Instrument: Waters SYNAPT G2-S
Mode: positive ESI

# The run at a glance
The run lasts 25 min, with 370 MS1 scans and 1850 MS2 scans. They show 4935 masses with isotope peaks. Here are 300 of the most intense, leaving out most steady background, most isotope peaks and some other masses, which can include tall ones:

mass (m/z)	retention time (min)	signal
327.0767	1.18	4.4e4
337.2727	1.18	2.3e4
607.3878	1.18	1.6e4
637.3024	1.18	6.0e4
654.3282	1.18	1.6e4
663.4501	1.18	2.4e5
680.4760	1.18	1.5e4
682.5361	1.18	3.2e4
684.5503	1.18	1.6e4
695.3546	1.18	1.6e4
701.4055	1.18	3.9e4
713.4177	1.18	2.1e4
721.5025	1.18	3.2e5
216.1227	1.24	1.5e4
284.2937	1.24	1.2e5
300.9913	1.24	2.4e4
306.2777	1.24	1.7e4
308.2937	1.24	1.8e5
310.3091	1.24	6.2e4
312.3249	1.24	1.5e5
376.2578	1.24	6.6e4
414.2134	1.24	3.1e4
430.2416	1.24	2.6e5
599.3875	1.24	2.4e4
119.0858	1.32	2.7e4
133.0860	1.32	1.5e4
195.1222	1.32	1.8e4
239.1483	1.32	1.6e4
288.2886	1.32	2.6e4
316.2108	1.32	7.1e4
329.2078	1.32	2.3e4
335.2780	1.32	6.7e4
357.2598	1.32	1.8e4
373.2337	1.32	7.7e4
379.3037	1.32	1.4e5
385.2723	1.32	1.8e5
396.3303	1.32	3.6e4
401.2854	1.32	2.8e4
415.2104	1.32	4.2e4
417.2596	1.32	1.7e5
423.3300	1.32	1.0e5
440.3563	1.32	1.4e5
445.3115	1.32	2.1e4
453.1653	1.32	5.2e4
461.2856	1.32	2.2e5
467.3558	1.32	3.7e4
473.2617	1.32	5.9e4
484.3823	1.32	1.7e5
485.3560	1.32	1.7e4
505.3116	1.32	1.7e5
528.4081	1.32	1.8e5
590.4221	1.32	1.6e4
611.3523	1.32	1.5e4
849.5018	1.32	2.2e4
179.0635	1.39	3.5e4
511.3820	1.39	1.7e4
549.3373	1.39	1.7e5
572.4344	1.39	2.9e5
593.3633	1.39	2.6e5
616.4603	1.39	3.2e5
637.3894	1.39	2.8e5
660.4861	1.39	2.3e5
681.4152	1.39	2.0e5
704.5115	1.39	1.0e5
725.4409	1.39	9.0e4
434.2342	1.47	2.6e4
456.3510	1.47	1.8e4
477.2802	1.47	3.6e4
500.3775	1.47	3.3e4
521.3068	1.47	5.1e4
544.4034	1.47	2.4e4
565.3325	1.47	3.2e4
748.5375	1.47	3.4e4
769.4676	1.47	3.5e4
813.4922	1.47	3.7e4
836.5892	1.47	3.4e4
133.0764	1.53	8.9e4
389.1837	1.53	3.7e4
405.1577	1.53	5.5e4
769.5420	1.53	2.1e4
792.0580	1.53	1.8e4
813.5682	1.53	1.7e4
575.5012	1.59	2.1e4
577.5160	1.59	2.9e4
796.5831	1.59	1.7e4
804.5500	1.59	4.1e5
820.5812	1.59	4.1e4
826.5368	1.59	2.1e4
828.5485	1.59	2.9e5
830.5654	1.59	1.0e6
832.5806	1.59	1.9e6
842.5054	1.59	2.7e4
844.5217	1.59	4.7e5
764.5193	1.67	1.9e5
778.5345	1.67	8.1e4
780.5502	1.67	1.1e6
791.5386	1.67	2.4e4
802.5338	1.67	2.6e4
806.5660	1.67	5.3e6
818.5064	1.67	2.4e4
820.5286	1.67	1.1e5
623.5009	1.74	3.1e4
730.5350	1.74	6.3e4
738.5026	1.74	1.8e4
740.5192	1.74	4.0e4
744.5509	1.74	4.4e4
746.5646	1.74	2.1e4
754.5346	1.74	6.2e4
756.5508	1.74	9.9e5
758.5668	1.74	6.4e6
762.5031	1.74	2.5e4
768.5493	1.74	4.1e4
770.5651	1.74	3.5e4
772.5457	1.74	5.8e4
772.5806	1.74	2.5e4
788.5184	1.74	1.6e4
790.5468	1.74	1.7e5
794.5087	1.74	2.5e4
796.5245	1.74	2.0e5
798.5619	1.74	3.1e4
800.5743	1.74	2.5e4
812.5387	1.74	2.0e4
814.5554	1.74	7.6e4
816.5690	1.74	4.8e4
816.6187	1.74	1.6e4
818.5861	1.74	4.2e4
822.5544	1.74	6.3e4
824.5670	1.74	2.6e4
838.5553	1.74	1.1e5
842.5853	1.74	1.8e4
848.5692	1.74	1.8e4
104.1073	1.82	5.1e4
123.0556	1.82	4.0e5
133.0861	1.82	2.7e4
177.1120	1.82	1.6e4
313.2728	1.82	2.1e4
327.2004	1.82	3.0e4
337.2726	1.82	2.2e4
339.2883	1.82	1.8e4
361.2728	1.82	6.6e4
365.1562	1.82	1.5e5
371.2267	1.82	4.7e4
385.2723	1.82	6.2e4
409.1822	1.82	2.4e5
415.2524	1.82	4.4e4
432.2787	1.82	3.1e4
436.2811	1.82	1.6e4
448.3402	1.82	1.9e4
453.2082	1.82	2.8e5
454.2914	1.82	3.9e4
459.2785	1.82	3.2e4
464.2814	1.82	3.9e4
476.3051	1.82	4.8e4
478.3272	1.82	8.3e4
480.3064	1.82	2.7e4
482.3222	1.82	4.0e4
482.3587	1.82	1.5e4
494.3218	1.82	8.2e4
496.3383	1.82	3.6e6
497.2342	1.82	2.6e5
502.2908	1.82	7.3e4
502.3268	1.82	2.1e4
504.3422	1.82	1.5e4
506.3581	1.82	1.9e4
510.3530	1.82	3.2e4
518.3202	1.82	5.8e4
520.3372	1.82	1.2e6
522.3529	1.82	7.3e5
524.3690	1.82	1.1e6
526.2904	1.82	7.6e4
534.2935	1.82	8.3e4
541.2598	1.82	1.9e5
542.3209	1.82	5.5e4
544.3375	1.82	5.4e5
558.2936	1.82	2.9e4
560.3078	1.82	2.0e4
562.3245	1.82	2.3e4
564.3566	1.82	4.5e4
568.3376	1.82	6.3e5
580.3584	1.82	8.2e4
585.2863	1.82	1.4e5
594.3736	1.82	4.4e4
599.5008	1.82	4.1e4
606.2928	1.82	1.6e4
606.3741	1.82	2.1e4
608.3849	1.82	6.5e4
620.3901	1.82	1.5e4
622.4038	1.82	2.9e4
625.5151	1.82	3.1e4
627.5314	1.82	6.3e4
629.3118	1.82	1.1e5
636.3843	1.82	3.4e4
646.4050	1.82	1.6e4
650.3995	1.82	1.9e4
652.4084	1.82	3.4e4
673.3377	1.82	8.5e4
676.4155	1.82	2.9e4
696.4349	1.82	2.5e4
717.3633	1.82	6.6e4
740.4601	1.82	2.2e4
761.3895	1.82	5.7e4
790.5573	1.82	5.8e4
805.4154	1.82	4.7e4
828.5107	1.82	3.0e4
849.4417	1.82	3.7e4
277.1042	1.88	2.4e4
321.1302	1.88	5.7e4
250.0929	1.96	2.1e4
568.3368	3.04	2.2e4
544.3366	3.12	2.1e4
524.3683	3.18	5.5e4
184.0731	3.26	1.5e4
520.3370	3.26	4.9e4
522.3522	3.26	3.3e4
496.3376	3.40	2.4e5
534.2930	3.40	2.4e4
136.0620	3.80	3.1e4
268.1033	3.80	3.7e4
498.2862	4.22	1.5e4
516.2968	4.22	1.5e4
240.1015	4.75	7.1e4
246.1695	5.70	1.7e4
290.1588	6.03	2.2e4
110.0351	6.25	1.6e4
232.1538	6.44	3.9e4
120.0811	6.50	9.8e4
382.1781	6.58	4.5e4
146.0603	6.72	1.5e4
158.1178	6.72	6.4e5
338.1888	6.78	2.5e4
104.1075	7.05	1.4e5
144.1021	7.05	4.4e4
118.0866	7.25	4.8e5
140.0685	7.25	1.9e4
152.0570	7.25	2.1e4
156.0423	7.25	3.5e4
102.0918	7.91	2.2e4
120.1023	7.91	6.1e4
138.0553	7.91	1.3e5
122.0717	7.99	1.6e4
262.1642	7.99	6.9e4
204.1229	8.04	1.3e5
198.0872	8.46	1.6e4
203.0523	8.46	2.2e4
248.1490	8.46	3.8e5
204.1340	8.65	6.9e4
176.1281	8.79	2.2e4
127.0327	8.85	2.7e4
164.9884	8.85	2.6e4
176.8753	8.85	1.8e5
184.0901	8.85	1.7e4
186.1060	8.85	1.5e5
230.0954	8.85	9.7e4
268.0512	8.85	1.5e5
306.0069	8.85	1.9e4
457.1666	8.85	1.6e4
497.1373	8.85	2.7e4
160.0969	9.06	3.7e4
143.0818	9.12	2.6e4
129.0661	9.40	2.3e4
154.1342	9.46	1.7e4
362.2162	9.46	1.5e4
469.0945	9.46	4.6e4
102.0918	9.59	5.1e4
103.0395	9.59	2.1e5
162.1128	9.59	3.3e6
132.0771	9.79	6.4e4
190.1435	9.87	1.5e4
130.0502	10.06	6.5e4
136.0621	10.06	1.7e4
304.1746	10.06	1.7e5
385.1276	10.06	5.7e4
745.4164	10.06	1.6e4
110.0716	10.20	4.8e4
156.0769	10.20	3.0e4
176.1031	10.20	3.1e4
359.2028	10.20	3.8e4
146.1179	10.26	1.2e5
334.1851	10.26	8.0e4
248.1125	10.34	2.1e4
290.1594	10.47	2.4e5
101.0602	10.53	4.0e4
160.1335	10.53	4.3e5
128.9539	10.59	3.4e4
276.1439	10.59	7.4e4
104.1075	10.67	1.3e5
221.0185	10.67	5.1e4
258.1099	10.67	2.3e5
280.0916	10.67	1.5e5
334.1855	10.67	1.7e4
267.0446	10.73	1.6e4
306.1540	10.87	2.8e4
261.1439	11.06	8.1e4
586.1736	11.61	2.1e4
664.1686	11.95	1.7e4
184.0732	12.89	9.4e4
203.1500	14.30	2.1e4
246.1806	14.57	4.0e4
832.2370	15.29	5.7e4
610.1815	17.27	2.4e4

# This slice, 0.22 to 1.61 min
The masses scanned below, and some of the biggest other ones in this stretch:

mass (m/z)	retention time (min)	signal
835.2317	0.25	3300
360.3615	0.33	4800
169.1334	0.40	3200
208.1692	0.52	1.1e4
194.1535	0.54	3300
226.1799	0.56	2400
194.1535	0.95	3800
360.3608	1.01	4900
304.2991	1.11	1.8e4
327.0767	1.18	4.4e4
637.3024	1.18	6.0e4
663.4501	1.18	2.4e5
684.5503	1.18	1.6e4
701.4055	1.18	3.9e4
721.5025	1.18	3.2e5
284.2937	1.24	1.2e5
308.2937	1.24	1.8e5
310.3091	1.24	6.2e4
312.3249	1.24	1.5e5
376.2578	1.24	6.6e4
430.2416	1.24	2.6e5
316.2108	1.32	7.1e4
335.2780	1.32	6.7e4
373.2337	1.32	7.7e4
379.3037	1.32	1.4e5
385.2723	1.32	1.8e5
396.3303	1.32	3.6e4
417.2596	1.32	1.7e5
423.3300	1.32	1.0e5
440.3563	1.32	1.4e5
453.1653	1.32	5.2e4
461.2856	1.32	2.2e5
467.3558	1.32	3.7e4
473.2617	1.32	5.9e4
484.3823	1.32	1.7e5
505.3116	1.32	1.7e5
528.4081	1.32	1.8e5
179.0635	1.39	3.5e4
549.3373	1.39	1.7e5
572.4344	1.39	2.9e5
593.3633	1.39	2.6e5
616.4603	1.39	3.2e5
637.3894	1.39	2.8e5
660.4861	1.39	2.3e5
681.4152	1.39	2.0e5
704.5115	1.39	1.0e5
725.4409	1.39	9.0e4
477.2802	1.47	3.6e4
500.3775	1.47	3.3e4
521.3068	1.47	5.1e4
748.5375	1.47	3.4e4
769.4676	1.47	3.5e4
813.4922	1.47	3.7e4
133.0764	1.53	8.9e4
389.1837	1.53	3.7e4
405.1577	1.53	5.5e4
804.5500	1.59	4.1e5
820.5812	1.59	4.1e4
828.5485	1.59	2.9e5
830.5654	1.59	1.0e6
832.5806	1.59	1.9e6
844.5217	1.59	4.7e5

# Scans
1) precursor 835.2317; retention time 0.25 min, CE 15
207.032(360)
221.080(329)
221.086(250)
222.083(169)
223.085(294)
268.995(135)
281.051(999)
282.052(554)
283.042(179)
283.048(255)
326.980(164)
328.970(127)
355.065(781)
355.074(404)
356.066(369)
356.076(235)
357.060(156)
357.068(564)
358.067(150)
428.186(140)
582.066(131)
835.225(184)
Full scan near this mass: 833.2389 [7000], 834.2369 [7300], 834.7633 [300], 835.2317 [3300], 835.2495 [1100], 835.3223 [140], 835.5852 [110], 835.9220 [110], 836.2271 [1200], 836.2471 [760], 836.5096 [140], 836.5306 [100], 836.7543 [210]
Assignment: Reads as siloxane background ion. (p = 0.95)

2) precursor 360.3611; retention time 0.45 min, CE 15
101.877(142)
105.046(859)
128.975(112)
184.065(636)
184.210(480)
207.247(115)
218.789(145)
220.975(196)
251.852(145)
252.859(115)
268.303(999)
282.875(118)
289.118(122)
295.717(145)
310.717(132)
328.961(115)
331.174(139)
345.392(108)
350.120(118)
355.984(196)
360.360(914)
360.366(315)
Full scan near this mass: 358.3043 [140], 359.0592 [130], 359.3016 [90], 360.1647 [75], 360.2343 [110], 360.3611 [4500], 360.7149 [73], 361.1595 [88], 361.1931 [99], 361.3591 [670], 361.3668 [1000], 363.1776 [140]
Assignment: Ion formula probably C25H46N+. Some main peaks are unassigned, so the spectrum may be mixed.

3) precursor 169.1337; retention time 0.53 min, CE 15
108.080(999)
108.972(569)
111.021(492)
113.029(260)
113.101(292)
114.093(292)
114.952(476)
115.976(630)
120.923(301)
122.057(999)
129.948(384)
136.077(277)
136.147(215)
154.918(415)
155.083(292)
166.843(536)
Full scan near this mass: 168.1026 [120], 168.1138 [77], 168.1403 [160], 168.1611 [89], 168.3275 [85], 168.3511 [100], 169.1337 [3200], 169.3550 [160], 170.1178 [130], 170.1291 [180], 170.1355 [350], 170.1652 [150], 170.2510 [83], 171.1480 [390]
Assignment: Low-mass fragments fit 114.093 C6H12NO+.

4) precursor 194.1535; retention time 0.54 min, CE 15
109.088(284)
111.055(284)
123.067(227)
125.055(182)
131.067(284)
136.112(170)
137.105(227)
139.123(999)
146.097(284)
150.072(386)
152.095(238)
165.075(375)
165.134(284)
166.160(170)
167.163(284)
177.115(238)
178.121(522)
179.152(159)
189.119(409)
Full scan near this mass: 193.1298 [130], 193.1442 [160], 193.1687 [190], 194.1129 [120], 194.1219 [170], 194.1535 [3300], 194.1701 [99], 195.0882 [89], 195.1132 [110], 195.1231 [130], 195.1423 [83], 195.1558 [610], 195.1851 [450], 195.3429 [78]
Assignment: Ion formula probably C12H20NO+. This scan alone may not settle the call. Some main peaks are unassigned, so the spectrum may be mixed.

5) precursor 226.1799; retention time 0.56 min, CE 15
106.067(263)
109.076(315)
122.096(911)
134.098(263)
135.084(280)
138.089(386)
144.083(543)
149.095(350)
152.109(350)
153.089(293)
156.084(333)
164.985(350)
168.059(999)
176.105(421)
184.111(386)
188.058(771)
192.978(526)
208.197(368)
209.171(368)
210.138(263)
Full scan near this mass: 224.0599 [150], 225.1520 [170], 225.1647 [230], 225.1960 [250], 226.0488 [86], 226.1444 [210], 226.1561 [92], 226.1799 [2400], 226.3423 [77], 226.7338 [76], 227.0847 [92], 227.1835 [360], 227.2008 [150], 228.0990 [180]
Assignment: Composition C13H24NO2+; not identified further. This scan alone may not settle the call. Some main peaks are unassigned, so the spectrum may be mixed.

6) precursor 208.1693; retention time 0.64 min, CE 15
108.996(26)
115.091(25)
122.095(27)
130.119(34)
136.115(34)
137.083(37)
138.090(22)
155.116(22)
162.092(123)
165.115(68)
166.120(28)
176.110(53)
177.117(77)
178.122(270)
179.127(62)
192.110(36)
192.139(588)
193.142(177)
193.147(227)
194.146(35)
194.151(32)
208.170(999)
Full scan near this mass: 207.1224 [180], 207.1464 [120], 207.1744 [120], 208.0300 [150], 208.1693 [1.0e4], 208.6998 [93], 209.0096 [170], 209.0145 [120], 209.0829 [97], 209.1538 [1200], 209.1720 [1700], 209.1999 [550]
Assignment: Ion formula probably C13H22NO+. (p = 0.57).
Candidates for C13H21NO [M+H]+, with the chance of each:
- CC(C)(C)c1ccc(O)c(C(C)(C)C)n1 (in silico) 0.14
- none of these 0.86
Annotated peaks:
- m/z 208.170 C13H22NO+ (precursor)
- m/z 193.147 C12H19NO+•
- m/z 192.139 C12H18NO+ (loss of CH4)
- m/z 178.122 C11H16NO+ (loss of C2H6)
- m/z 165.115 C10H15NO+•

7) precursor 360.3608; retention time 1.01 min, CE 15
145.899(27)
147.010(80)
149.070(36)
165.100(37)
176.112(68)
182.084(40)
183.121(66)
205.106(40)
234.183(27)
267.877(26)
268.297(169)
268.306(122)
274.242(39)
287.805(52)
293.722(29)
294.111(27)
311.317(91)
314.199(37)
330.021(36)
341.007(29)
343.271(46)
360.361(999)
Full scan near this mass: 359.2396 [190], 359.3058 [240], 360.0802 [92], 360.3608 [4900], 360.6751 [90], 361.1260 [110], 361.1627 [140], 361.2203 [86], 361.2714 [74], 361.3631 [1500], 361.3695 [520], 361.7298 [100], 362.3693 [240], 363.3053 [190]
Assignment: Composition C25H46N+; not identified further. This scan alone may not settle the call.

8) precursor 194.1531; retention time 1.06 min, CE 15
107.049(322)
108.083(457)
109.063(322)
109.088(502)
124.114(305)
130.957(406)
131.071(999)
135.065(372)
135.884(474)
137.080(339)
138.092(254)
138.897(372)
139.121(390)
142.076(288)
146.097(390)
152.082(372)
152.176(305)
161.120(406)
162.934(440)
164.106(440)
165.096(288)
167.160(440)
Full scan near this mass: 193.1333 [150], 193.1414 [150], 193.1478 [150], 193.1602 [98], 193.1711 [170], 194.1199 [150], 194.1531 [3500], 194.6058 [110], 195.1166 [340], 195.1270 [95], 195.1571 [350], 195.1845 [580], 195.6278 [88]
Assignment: Ion formula probably C12H20NO+. Some main peaks are unassigned, so the spectrum may be mixed.

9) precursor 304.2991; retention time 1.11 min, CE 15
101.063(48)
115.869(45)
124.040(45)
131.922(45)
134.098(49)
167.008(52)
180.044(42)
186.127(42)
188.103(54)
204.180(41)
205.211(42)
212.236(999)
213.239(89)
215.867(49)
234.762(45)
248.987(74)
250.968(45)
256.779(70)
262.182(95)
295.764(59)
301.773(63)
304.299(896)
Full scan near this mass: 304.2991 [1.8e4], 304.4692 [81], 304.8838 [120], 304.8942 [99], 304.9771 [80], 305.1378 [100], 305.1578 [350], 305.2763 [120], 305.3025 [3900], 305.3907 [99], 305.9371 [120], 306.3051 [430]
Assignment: Tentatively Benzododecinium, CCCCCCCCCCCC[N+](C)(C)Cc1ccccc1 or a related isomer (C21H38N, [M]+). (p = 0.57). Class: Benzene and substituted derivatives.
Annotated peaks:
- m/z 304.299 C21H38N+ (precursor)
- m/z 212.236 C14H30N+ (loss of C7H8)

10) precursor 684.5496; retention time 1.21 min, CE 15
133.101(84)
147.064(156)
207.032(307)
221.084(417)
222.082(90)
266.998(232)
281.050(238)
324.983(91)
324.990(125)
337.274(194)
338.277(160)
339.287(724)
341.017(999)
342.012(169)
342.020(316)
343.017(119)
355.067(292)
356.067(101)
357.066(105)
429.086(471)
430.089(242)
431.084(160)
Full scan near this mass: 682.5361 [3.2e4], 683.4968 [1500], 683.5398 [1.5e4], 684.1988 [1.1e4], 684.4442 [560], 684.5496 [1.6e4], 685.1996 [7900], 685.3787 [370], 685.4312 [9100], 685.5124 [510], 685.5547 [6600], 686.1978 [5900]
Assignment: Low-mass fragments fit 133.101 C10H13+. The spectrum may be mixed.

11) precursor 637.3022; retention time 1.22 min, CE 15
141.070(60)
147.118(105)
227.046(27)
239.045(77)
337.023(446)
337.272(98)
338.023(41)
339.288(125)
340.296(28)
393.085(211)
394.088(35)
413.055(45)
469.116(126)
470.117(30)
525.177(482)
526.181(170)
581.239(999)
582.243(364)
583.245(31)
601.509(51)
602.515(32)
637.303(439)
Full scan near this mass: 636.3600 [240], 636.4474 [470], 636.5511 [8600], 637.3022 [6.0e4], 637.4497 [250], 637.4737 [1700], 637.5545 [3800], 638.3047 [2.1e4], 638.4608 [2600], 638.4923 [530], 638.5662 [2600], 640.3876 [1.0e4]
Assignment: Ion formula probably C33H51O8P2+.

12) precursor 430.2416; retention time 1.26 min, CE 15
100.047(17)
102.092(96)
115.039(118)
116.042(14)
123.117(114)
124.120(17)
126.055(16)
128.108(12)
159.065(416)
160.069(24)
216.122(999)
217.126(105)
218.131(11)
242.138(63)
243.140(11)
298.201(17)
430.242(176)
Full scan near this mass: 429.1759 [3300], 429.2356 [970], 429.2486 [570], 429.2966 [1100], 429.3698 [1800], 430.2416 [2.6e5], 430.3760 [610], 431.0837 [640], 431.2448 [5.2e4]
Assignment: [M+H]+ of C21H35NO8; best candidate, uncertain: COC(=O)CCC(=O)OCCN1C(C)(C)CC(OC(=O)CCC(=O)OC)CC1(C)C. (p = 0.52).
Candidates for C21H35NO8 [M+H]+, with the chance of each:
- COC(=O)CCC(=O)OCCN1C(C)(C)CC(OC(=O)CCC(=O)OC)CC1(C)C 0.52
- none of these 0.48
Annotated peaks:
- m/z 430.242 C21H36NO8+ (precursor)
- m/z 242.138 C12H20NO4+
- m/z 216.122 C10H18NO4+
- m/z 159.065 C7H11O4+
- m/z 123.117 C9H15+
- m/z 115.039 C5H7O3+
- m/z 102.092 C5H12NO+

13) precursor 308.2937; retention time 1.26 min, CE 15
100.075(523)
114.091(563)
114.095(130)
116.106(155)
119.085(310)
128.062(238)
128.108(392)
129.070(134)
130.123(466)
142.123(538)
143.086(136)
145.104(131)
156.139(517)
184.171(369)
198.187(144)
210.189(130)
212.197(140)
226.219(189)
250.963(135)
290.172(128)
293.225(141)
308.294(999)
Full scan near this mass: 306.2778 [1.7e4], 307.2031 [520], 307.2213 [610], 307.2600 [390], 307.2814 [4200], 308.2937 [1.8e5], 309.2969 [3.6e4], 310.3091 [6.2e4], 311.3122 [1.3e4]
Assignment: Ion formula probably C20H38NO+. (p = 0.63).
Annotated peaks:
- m/z 308.294 C20H38NO+ (precursor)
- m/z 198.187 C12H24NO+
- m/z 184.171 C11H22NO+
- m/z 156.139 C9H18NO+
- m/z 142.123 C8H16NO+
- m/z 130.123 C7H16NO+
- m/z 128.108 C7H14NO+
- m/z 119.085 C9H11+
- m/z 116.106 C6H14NO+
- m/z 114.091 C6H12NO+
- m/z 100.075 C5H10NO+

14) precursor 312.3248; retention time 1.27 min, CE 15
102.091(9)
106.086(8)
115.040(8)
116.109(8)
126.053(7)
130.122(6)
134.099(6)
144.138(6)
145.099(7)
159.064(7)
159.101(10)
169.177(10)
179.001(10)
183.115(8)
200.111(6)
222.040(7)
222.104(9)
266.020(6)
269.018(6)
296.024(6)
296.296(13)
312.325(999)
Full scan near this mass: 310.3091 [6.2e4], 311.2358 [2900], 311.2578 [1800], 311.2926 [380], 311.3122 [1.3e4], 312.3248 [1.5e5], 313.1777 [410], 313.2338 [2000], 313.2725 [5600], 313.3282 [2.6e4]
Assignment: Ion formula probably C20H42NO+.

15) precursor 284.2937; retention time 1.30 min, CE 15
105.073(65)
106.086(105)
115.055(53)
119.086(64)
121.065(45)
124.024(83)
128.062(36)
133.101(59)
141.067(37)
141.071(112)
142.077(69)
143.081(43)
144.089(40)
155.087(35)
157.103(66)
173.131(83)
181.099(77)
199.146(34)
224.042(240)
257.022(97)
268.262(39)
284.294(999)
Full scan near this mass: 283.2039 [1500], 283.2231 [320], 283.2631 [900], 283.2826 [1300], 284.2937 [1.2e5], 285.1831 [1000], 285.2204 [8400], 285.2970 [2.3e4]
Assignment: No confident match or formula.

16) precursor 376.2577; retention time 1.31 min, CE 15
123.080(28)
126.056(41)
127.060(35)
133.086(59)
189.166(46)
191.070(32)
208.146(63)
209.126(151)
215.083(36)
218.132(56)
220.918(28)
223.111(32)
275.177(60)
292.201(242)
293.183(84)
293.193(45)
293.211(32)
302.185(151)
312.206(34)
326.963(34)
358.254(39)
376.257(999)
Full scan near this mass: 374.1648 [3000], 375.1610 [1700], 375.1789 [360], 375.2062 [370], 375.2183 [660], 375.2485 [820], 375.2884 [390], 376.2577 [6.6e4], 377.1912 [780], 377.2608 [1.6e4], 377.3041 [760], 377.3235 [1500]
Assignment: Likely formula C21H33N3O3 ([M+H]+, ion C21H34N3O3+). (p = 0.75).
Candidates for C21H33N3O3 [M+H]+, with the chance of each:
- CC(C)(C)C(=O)Nc1cc(NC(=O)C(C)(C)C)cc(NC(=O)C(C)(C)C)c1 0.44
- none of these 0.56
Annotated peaks:
- m/z 376.257 C21H34N3O3+ (precursor)
- m/z 312.206 C19H26N3O+
- m/z 302.185 C17H24N3O2+ (loss of C4H10O)
- m/z 293.211 C18H29O3+ (loss of C3H5N3)
- m/z 292.201 C16H26N3O2+ (loss of C5H8O)
- m/z 275.177 C16H23N2O2+
- m/z 218.132 C14H18O2+•
- m/z 191.070 C11H11O3+
- m/z 126.056 C6H8NO2+
- m/z 123.080 C8H11O+

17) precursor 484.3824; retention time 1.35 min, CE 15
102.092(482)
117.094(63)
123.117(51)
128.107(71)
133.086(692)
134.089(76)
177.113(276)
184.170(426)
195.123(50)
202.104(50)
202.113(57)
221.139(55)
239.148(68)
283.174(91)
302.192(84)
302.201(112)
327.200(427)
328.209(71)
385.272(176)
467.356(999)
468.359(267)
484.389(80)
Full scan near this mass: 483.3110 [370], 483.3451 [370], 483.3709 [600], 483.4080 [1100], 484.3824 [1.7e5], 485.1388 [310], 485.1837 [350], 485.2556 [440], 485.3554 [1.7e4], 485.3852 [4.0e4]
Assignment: Ion formula probably C24H54NO8+. (p = 0.58).
Annotated peaks:
- m/z 484.389 C24H54NO8+ (precursor)
- m/z 467.356 C24H51O8+ (loss of NH3)
- m/z 327.200 C14H31O8+
- m/z 283.174 C12H27O7+
- m/z 239.148 C10H23O6+
- m/z 221.139 C10H21O5+
- m/z 195.123 C8H19O5+
- m/z 184.170 C11H22NO+
- m/z 177.113 C8H17O4+
- m/z 133.086 C6H13O3+
- m/z 123.117 C9H15+

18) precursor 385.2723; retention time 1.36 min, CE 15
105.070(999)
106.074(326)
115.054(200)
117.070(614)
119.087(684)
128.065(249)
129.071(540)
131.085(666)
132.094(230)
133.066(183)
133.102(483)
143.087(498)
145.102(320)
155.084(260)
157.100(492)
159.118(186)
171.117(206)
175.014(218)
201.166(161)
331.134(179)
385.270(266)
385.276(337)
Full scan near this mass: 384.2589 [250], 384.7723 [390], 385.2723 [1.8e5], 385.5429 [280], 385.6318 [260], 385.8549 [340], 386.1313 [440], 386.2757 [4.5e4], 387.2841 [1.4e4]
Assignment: Low-mass fragments fit 171.117 C13H15+, 145.102 C11H13+, 143.087 C11H11+, 133.102 C10H13+, 129.071 C10H9+, 119.087 C9H11+, 117.070 C9H9+, 115.054 C9H7+, 105.070 C8H9+.

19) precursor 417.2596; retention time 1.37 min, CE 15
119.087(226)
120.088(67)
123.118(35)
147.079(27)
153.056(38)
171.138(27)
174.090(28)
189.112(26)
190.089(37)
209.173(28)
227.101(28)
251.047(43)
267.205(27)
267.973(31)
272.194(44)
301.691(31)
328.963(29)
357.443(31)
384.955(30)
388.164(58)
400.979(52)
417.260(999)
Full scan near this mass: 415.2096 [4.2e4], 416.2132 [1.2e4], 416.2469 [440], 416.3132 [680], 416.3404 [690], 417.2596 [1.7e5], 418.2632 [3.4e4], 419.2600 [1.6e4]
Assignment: Low-mass fragments fit 153.056 C8H9O3+, 123.118 C9H15+, 119.087 C9H11+.

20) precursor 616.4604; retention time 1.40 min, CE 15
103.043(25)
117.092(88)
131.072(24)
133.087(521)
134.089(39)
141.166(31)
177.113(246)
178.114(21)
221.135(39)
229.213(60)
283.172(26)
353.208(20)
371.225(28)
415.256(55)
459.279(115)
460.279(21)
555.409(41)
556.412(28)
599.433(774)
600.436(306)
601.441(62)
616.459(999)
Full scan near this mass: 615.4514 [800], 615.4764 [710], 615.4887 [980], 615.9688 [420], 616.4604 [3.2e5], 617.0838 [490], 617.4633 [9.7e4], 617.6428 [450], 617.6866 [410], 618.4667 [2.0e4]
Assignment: Composition C30H66NO11+; not identified further. (p = 0.99).
Annotated peaks:
- m/z 616.459 C30H66NO11+ (precursor)
- m/z 555.409 C28H59O10+ (loss of C2H7NO)
- m/z 459.279 C20H43O11+
- m/z 415.256 C18H39O10+
- m/z 177.113 C8H17O4+
- m/z 133.087 C6H13O3+
- m/z 117.092 C6H13O2+

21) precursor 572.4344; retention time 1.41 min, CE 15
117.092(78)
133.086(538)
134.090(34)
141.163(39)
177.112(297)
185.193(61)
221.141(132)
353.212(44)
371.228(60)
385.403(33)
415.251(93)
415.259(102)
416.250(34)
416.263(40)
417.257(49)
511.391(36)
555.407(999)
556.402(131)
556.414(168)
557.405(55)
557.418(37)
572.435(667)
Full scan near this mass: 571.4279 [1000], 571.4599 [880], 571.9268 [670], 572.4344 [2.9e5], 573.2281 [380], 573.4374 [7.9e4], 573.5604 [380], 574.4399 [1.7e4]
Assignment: Ion formula probably C28H62NO10+. This scan alone may not settle the call.

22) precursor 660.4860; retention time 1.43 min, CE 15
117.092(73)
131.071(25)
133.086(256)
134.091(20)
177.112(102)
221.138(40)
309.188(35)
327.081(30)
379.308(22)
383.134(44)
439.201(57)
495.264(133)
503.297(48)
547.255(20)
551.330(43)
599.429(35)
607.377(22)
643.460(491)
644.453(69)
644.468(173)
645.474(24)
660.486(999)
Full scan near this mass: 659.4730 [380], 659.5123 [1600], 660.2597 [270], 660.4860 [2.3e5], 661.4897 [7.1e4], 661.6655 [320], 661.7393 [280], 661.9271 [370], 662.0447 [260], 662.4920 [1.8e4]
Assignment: Tentatively CCCCCCCCCCOCCOCCOCCOCCOCCOCCOCCOCCOCCOCCOCCO or a related isomer (C32H66O12, [M+NH4]+). (p = 0.51).
Candidates for C32H66O12 [M+NH4]+, with the chance of each:
- CCCCCCCCCCOCCOCCOCCOCCOCCOCCOCCOCCOCCOCCOCCO 0.39
- CC(C)CCCCCCCOCCOCCOCCOCCOCCOCCOCCOCCOCCOCCOCCO 0.04
- none of these 0.57
Annotated peaks:
- m/z 660.486 C32H70NO12+ (precursor)
- m/z 643.460 C32H67O12+ (loss of NH3)
- m/z 379.308 C20H43O6+
- m/z 221.138 C10H21O5+
- m/z 177.112 C8H17O4+
- m/z 133.086 C6H13O3+
- m/z 131.071 C6H11O3+
- m/z 117.092 C6H13O2+

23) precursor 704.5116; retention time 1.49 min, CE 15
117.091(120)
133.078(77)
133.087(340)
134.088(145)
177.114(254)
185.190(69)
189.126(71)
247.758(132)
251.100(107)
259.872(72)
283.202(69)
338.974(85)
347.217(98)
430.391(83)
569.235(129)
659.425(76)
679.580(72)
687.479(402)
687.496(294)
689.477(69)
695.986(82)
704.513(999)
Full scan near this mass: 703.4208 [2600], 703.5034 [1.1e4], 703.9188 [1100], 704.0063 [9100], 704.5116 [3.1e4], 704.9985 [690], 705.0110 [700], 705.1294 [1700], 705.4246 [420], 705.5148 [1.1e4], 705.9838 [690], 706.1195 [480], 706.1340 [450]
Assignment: Ion formula probably C34H74NO13+.

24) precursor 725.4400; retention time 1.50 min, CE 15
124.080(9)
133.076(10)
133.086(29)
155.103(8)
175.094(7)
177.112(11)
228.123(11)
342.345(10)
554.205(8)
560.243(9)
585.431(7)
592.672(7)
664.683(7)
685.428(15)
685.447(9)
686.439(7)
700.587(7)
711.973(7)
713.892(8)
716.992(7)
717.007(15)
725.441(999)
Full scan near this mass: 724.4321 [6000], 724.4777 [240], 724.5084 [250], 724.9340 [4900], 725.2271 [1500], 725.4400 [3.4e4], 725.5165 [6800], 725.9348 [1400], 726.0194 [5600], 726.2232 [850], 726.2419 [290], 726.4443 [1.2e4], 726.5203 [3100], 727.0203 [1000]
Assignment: Ion formula probably C34H70KO13+. Another ion of the same compound would help confirm this.

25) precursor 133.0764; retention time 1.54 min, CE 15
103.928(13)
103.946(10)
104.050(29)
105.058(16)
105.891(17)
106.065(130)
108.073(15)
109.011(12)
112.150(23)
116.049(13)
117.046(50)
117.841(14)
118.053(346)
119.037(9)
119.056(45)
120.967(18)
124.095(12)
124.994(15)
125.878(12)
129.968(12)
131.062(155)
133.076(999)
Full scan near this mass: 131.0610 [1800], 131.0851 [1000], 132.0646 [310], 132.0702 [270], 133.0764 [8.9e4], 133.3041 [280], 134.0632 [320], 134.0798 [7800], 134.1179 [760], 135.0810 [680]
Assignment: Likely formula C8H8N2 ([M+H]+, ion C8H9N2+). This scan alone may not settle the call. (p = 0.85).
Candidates for C8H8N2 [M+H]+, with the chance of each:
- 5-Methylbenzimidazole, Cc1ccc2nc[nH]c2c1 0.31
- 5-Methyl-5H-cyclopenta[b]pyrazine, CC1C=Cc2nccnc21 0.19
- 5-methyl-4H-benzimidazole, CC1=CC=C2N=CN=C2C1 0.06
- none of these 0.44
Annotated peaks:
- m/z 133.076 C8H9N2+ (precursor)
- m/z 118.053 C7H6N2+•
- m/z 106.065 C7H8N+ (loss of HCN)
- m/z 104.050 C7H6N+ (loss of CH3N)

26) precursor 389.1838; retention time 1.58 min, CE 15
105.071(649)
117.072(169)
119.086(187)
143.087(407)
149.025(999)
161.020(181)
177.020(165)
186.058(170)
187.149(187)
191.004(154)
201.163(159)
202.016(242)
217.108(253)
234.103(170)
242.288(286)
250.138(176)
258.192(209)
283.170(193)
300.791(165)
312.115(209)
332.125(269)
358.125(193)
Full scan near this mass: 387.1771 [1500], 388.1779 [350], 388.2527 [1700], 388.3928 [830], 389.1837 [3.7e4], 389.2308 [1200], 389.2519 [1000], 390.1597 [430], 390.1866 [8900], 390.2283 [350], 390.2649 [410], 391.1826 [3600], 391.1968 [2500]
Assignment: Low-mass fragments fit 143.087 C11H11+, 119.086 C9H11+, 105.071 C8H9+.

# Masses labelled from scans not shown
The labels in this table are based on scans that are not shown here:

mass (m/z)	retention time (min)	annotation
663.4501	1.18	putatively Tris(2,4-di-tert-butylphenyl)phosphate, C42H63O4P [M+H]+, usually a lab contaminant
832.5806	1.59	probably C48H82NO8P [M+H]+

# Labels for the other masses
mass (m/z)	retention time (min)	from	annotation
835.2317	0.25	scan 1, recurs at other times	probably a siloxane background ion (perhaps background, or a peak's tail)
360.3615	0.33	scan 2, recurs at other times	tentatively C25H46N+ (the spectrum may be mixed) (perhaps background, or a peak's tail)
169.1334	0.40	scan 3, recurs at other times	unassigned (perhaps background, or a peak's tail)
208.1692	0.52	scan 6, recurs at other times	tentatively C13H22NO+ (perhaps background, or a peak's tail)
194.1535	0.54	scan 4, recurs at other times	tentatively C12H20NO+ (the spectrum may be mixed) (perhaps background, or a peak's tail)
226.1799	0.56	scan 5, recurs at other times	probably C13H24NO2+ (the spectrum may be mixed) (perhaps background, or a peak's tail)
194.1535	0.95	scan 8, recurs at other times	tentatively C12H20NO+ (the spectrum may be mixed) (perhaps background, or a peak's tail)
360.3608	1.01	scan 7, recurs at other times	probably C25H46N+ (perhaps background, or a peak's tail)
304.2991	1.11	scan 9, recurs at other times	tentatively Benzododecinium or an isomer, C21H38N [M]+, usually a lab contaminant (perhaps background, or a peak's tail)
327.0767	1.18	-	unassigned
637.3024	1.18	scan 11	tentatively C33H51O8P2+
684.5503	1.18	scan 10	unassigned
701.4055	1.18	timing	probably [M+K]+ of the molecule that gives 663.4501 (putatively Tris(2,4-di-tert-butylphenyl)phosphate), usually a lab contaminant
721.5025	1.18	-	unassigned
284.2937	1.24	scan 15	unassigned
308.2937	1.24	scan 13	tentatively C20H38NO+
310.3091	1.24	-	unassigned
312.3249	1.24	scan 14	tentatively C20H42NO+
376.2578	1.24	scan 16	probably C21H33N3O3 [M+H]+
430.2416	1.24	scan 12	tentatively COC(=O)CCC(=O)OCCN1C(C)(C)CC(OC(=O)CCC(=O)OC)CC1(C)C, C21H35NO8 [M+H]+, usually a lab contaminant
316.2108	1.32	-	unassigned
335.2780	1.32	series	likely an ethoxylated polymer, in a series with steps of C2H4O
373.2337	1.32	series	likely an ethoxylated polymer, in a series with steps of C2H4O
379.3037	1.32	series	likely an ethoxylated polymer, in a series with steps of C2H4O
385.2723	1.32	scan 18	unassigned
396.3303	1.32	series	likely an ethoxylated polymer, in a series with steps of C2H4O
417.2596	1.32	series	likely an ethoxylated polymer, in a series with steps of C2H4O
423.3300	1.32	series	likely an ethoxylated polymer, in a series with steps of C2H4O
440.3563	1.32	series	likely an ethoxylated polymer, in a series with steps of C2H4O
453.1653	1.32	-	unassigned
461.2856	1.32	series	likely an ethoxylated polymer, in a series with steps of C2H4O
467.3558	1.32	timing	probably [M+H]+ of the molecule that gives 484.3823 (tentatively C24H50O8), in a PEG-type series, so probably a contaminant
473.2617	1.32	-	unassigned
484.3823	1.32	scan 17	tentatively C24H54NO8+, which with 467.3558 and 505.3116 fits [M+NH4]+ of C24H50O8, in a PEG-type series, so probably a contaminant
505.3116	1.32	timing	probably [M+K]+ of the molecule that gives 484.3823 (tentatively C24H50O8), in a PEG-type series, so probably a contaminant
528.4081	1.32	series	likely an ethoxylated polymer, in a series with steps of C2H4O
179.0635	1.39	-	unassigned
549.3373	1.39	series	likely an ethoxylated polymer, in a series with steps of C2H4O
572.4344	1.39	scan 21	tentatively C28H62NO10+, in a PEG-type series, so probably a contaminant
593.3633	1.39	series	likely an ethoxylated polymer, in a series with steps of C2H4O
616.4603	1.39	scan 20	C30H66NO11+, in a PEG-type series, so probably a contaminant
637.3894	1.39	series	likely an ethoxylated polymer, in a series with steps of C2H4O
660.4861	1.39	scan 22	tentatively CCCCCCCCCCOCCOCCOCCOCCOCCOCCOCCOCCOCCOCCOCCO or an isomer, C32H66O12 [M+NH4]+, usually a lab contaminant
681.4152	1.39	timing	probably [M+K]+ of the molecule that gives 660.4861 (tentatively CCCCCCCCCCOCCOCCOCCOCCOCCOCCOCCOCCOCCOCCOCCO or an isomer), usually a lab contaminant
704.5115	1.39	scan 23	tentatively C34H74NO13+, in a PEG-type series, so probably a contaminant
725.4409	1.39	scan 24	tentatively C34H70KO13+, in a PEG-type series, so probably a contaminant
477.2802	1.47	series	likely an ethoxylated polymer, in a series with steps of C2H4O
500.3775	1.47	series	likely an ethoxylated polymer, in a series with steps of C2H4O
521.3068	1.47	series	likely an ethoxylated polymer, in a series with steps of C2H4O
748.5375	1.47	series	likely an ethoxylated polymer, in a series with steps of C2H4O
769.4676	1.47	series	likely an ethoxylated polymer, in a series with steps of C2H4O
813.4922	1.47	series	likely an ethoxylated polymer, in a series with steps of C2H4O
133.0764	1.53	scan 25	probably C8H8N2 [M+H]+
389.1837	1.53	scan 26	unassigned
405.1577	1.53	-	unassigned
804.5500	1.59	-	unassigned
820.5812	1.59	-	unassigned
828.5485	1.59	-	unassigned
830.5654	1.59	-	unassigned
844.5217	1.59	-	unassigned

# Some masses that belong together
- At 1.18 min, 2 masses probably come from one molecule, putatively Tris(2,4-di-tert-butylphenyl)phosphate (C42H63O4P), usually a lab contaminant: 663.4501 [M+H]+ and 701.4055 [M+K]+.
- At 1.32 min, 3 masses probably come from one molecule, C24H50O8, in a PEG-type series, so probably a contaminant: 484.3823 [M+NH4]+, 467.3558 [M+H]+ and 505.3116 [M+K]+.
- At 1.39 min, 2 masses probably come from one molecule, tentatively CCCCCCCCCCOCCOCCOCCOCCOCCOCCOCCOCCOCCOCCOCCO or an isomer (C32H66O12), usually a lab contaminant: 660.4861 [M+NH4]+ and 681.4152 [M+K]+.